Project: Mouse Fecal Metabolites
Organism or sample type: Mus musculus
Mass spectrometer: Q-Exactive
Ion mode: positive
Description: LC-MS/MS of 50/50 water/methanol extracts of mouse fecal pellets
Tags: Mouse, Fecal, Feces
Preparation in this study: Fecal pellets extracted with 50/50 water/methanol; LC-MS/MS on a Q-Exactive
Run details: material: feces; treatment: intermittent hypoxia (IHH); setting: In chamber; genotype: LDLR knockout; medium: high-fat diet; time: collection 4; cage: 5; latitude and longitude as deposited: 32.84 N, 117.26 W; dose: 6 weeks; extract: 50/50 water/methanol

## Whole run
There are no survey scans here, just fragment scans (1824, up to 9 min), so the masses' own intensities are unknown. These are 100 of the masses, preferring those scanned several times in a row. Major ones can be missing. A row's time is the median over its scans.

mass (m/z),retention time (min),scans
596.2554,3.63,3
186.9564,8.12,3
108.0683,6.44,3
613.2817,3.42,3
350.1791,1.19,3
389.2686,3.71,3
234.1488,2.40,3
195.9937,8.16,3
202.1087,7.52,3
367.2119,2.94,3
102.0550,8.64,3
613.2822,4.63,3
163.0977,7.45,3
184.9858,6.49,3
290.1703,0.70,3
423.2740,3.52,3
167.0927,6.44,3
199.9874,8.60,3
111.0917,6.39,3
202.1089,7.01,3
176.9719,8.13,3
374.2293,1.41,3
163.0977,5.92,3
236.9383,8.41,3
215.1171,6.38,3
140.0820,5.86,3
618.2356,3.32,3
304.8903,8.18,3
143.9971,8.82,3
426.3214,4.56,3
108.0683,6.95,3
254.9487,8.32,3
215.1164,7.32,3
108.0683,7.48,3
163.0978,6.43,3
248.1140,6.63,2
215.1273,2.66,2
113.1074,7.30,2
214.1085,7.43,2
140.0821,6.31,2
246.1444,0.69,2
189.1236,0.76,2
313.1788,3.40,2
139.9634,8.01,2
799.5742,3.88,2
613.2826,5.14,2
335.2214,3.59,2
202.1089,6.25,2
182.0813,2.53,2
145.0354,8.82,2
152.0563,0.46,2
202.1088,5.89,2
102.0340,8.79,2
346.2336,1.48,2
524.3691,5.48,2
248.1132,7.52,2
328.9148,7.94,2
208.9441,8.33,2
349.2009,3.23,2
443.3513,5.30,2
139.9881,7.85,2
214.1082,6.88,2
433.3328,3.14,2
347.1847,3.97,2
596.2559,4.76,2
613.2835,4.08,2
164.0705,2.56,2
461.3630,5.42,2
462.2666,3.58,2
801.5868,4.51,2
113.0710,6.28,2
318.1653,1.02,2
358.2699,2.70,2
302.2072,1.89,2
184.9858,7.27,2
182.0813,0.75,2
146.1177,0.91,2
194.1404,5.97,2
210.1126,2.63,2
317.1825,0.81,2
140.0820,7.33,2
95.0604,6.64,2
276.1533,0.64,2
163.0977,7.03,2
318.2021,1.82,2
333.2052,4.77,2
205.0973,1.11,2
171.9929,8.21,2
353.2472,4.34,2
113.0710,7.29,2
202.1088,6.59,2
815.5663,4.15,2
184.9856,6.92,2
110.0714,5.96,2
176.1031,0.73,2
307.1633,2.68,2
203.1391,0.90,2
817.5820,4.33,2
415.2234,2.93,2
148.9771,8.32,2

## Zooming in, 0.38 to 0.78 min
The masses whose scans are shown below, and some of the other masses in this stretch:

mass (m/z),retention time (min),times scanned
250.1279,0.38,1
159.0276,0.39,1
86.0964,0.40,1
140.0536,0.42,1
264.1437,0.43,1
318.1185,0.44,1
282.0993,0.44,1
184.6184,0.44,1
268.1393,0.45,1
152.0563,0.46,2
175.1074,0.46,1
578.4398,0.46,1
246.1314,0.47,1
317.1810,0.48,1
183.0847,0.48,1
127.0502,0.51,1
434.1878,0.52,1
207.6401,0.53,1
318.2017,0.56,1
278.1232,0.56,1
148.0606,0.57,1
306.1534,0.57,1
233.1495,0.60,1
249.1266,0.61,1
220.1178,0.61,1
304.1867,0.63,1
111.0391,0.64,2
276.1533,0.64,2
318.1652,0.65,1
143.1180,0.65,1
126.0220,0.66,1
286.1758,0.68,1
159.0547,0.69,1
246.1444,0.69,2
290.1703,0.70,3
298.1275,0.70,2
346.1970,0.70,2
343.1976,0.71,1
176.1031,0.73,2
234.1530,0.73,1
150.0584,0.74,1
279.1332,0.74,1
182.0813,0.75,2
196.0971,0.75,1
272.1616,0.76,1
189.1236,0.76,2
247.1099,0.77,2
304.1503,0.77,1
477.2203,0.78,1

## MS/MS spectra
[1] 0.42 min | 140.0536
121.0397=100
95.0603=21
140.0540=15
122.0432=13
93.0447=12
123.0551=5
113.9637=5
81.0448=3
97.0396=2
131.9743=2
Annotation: Likely Urocanic acid, O=C(O)C=Cc1cnc[nH]1 (C6H6N2O2, [M+H]+). Estimated probability 0.75. Class: Azoles. The selected precursor is its M+1 isotope peak.

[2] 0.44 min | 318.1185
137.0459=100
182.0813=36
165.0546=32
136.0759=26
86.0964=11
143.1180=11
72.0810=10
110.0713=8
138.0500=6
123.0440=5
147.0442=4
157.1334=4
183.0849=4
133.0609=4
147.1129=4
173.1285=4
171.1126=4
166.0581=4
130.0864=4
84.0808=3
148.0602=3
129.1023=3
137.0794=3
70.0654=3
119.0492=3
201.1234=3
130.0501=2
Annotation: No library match. No confident formula. Fragments with one fitting formula: 86.0964 C5H12N+, 72.0810 C4H10N+.

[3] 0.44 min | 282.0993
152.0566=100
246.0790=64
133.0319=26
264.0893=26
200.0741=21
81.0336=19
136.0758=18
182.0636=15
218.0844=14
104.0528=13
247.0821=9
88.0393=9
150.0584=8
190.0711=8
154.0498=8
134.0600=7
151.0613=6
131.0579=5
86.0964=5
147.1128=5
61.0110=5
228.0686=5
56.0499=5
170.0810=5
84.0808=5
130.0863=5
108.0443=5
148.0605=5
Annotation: Ion C10H20NO6S+, likely [M+H]+ of C10H19NO6S; structure open. Estimated probability 0.91.
Ranked candidates for C10H19NO6S [M+H]+: 0.08 CSCCC(NC(=O)C(O)CC(O)CO)C(=O)O (in silico); 0.05 CSCCC(NCC(=O)C(O)C(O)CO)C(=O)O; 0.87 something else

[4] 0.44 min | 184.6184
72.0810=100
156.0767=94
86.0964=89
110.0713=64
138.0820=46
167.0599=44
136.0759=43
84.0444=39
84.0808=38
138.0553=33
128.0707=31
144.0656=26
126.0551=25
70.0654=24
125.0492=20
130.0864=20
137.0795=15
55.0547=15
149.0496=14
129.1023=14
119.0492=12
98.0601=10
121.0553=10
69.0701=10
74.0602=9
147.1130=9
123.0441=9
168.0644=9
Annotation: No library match. No confident formula.

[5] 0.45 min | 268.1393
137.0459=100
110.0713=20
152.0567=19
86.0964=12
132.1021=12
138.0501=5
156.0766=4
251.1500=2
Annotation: Best ion formula, uncertain: C10H22NO7+. Another ion of the same compound would help confirm this.

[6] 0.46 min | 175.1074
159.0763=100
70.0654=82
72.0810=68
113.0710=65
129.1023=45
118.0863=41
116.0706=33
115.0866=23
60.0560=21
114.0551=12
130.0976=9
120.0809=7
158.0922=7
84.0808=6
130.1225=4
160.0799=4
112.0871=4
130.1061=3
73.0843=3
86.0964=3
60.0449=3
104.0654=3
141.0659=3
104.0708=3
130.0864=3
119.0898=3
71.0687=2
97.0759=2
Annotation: [M+H]+ of C7H14N2O3; a weak lead is Gly-Val, CC(C)C(NC(=O)CN)C(=O)O or something close to it. Estimated probability 0.59. Class: Carboxylic acids and derivatives.
Ranked candidates for C7H14N2O3 [M+H]+: 0.45 Gly-Val, CC(C)C(NC(=O)CN)C(=O)O; 0.55 something else

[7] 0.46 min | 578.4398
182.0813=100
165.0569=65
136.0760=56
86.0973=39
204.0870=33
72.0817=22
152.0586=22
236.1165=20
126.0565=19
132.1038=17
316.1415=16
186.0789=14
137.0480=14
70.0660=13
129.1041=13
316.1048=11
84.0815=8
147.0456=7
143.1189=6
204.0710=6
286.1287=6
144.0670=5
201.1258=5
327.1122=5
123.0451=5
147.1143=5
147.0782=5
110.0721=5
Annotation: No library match. No confident formula. Fragments with one fitting formula: 143.1189 C7H15N2O+, 86.0973 C5H12N+, 84.0815 C5H10N+, 72.0817 C4H10N+, 70.0660 C4H8N+.

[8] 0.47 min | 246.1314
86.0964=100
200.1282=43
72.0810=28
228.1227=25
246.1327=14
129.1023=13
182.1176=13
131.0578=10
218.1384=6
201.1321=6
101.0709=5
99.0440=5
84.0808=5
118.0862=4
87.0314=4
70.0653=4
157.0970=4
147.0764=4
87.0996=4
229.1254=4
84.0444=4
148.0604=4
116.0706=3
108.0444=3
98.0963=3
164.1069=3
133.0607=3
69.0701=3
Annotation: Ion C11H20NO5+, likely [M+H]+ of C11H19NO5; structure open. Estimated probability 0.86.

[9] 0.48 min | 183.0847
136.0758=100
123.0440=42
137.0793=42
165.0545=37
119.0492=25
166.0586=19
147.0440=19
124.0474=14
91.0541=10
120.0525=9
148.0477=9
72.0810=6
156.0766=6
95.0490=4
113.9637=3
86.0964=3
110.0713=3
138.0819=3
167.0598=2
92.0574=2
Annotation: Likely Tyrosine, NC(Cc1ccc(O)cc1)C(=O)O (C9H11NO3, [M+H]+). The selected precursor is its M+1 isotope peak. Estimated probability 0.86.

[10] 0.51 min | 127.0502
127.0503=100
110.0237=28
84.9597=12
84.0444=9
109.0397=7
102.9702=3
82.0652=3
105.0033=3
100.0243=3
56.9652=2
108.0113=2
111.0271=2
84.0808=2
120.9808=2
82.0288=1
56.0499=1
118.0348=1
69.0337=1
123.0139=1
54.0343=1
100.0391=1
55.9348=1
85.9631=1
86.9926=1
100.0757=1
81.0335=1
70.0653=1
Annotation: Likely Thymine, Cc1cnc(O)nc1O (C5H6N2O2, [M+H]+). Estimated probability 0.87.
Ranked candidates for C5H6N2O2 [M+H]+: 0.87 Thymine, Cc1cnc(O)nc1O; 0.13 something else

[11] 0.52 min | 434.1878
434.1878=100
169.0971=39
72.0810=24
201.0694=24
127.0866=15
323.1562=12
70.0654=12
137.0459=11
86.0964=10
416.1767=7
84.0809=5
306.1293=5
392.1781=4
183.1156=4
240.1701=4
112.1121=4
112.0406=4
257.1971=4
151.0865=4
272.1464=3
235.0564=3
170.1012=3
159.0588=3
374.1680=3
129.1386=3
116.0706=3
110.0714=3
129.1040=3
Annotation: Ion C17H32N5O4S2+, likely [M+H]+ of C17H31N5O4S2; structure open. Estimated probability 0.85.

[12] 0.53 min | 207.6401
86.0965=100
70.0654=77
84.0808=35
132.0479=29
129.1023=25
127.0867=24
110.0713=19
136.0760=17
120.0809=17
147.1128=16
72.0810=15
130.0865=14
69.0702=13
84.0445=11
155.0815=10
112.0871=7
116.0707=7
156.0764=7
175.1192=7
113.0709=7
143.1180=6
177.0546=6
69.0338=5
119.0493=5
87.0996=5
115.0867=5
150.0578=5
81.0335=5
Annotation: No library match. No confident formula.

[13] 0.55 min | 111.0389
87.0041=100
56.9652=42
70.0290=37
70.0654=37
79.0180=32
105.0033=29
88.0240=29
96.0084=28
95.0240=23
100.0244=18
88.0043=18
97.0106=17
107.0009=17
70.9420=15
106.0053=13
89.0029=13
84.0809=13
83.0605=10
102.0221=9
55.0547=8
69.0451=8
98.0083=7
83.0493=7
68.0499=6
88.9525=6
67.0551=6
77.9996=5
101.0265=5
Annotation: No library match. No confident formula.

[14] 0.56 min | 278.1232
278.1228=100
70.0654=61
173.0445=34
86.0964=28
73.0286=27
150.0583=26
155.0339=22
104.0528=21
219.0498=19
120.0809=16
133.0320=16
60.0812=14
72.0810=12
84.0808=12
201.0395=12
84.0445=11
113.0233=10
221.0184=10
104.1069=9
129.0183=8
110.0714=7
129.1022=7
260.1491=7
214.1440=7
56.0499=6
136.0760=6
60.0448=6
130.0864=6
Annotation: Best ion formula, uncertain: C11H20NO7+. This scan alone may not settle the call. Estimated probability 0.86.
Ranked candidates for C11H20NO7 [M]+: 0.24 C[N+](C)(C)CCOC(=O)CC(O)(CC(=O)O)C(=O)O; 0.09 C[N+](C)(C)CCOC(=O)C(O)(CC(=O)O)CC(=O)O; 0.09 C[N+](C)(C)CCOC(=O)CC(C(=O)O)C(O)C(=O)O; 0.05 C[N+](C)(C)CCOC(=O)C(O)C(CC(=O)O)C(=O)O; 0.53 something else

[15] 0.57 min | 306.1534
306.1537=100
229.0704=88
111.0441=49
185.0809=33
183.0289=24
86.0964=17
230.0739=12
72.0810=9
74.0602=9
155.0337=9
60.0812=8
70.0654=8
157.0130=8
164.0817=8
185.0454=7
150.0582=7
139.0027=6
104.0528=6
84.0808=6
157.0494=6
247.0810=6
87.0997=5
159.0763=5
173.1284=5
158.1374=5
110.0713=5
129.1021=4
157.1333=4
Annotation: Best ion formula, uncertain: C13H24NO7+. This scan alone may not settle the call. Estimated probability 0.78.

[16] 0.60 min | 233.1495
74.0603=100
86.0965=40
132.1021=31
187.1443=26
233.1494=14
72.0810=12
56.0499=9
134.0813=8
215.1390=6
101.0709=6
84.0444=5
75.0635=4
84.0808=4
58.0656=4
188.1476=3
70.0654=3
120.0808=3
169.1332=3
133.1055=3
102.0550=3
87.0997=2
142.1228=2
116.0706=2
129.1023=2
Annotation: Ion C10H21N2O4+, likely [M+H]+ of C10H20N2O4; structure open. Estimated probability 0.97.

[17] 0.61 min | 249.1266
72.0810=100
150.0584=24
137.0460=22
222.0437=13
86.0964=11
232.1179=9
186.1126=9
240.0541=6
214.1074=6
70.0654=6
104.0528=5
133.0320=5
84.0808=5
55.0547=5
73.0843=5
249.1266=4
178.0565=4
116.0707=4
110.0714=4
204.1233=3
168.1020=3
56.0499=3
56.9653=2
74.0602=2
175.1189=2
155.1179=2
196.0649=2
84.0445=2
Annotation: Ion C10H21N2O3S+, likely [M+H]+ of C10H20N2O3S; structure open. Estimated probability 0.99.

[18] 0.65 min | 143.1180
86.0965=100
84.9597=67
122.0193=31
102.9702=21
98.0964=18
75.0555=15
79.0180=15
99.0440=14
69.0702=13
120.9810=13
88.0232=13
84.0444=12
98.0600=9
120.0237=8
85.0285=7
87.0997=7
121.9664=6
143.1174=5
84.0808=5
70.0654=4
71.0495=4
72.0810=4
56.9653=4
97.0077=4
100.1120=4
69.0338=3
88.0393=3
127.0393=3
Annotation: Best ion formula, uncertain: C7H15N2O+. Some main peaks are unassigned, so the spectrum may be mixed.

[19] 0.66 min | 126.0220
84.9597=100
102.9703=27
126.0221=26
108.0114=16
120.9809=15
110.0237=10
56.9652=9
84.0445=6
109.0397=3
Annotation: Composition C2H8NO3S+; not identified further. Some main peaks are unassigned, so the spectrum may be mixed.

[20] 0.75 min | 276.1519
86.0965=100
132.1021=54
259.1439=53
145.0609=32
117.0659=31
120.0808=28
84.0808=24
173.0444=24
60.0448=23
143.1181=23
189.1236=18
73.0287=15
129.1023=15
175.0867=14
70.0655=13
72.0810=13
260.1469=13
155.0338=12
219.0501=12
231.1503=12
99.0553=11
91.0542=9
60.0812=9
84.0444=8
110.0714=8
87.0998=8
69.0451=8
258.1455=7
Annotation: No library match. No confident formula. Fragments with one fitting formula: 120.0808 C8H10N+, 86.0965 C5H12N+, 84.0808 C5H10N+, 73.0287 C3H5O2+, 60.0448 C2H6NO+.

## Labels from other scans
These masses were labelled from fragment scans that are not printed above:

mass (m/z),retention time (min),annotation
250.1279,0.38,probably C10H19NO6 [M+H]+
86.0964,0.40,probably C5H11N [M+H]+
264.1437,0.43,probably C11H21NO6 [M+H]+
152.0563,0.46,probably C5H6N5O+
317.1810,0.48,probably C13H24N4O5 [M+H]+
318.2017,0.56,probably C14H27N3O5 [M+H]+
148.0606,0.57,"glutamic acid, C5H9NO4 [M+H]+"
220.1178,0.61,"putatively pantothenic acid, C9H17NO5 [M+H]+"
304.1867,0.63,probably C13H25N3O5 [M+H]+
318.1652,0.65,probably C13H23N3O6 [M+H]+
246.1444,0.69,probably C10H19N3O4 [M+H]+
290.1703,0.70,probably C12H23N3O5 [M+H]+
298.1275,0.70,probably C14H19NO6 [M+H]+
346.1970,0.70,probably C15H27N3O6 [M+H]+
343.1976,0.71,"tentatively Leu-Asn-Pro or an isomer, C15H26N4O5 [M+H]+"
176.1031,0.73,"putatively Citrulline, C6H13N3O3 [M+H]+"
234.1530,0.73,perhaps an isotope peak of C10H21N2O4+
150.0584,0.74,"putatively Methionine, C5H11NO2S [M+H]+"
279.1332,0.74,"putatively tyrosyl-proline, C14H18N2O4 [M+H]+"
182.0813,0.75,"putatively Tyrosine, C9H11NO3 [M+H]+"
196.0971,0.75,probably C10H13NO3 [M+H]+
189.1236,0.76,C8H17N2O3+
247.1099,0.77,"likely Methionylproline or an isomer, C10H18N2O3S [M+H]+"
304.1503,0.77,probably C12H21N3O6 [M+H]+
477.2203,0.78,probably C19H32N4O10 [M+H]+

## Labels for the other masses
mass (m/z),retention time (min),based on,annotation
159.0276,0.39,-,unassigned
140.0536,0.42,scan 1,perhaps an isotope peak of C6H7N2O2+
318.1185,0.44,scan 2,unassigned
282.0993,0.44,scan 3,probably C10H19NO6S [M+H]+
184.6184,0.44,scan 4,unassigned
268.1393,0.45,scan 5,tentatively C10H22NO7+
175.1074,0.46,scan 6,"tentatively Gly-Val or an isomer, C7H14N2O3 [M+H]+"
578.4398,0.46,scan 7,unassigned
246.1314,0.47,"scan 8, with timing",probably [M+H-H2O]+ of the molecule that gives 264.1437 (C11H21NO6)
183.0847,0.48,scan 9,perhaps an isotope peak of C9H12NO3+
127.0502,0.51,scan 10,"likely Thymine, C5H6N2O2 [M+H]+"
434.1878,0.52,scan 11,probably C17H31N5O4S2 [M+H]+
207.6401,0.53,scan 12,unassigned
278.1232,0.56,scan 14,tentatively C11H20NO7+
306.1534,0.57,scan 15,tentatively C13H24NO7+
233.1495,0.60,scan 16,probably C10H20N2O4 [M+H]+
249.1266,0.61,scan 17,probably C10H20N2O3S [M+H]+
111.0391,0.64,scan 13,unassigned
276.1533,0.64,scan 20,unassigned
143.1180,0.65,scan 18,tentatively C7H15N2O+ (the spectrum may be mixed)
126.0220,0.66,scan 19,probably C2H8NO3S+ (the spectrum may be mixed)
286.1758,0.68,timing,probably [M+H-H2O]+ of the molecule that gives 304.1867 (C13H25N3O5)
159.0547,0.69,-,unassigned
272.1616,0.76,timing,probably [M+H-H2O]+ of the molecule that gives 290.1703 (C12H23N3O5)

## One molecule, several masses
- At 0.43 min, 2 masses probably come from one molecule, C11H21NO6: 264.1437 [M+H]+ and 246.1314 [M+H-H2O]+.
- At 0.63 min, 2 masses probably come from one molecule, C13H25N3O5: 304.1867 [M+H]+ and 286.1758 [M+H-H2O]+.
- At 0.70 min, 2 masses probably come from one molecule, C12H23N3O5: 290.1703 [M+H]+ and 272.1616 [M+H-H2O]+.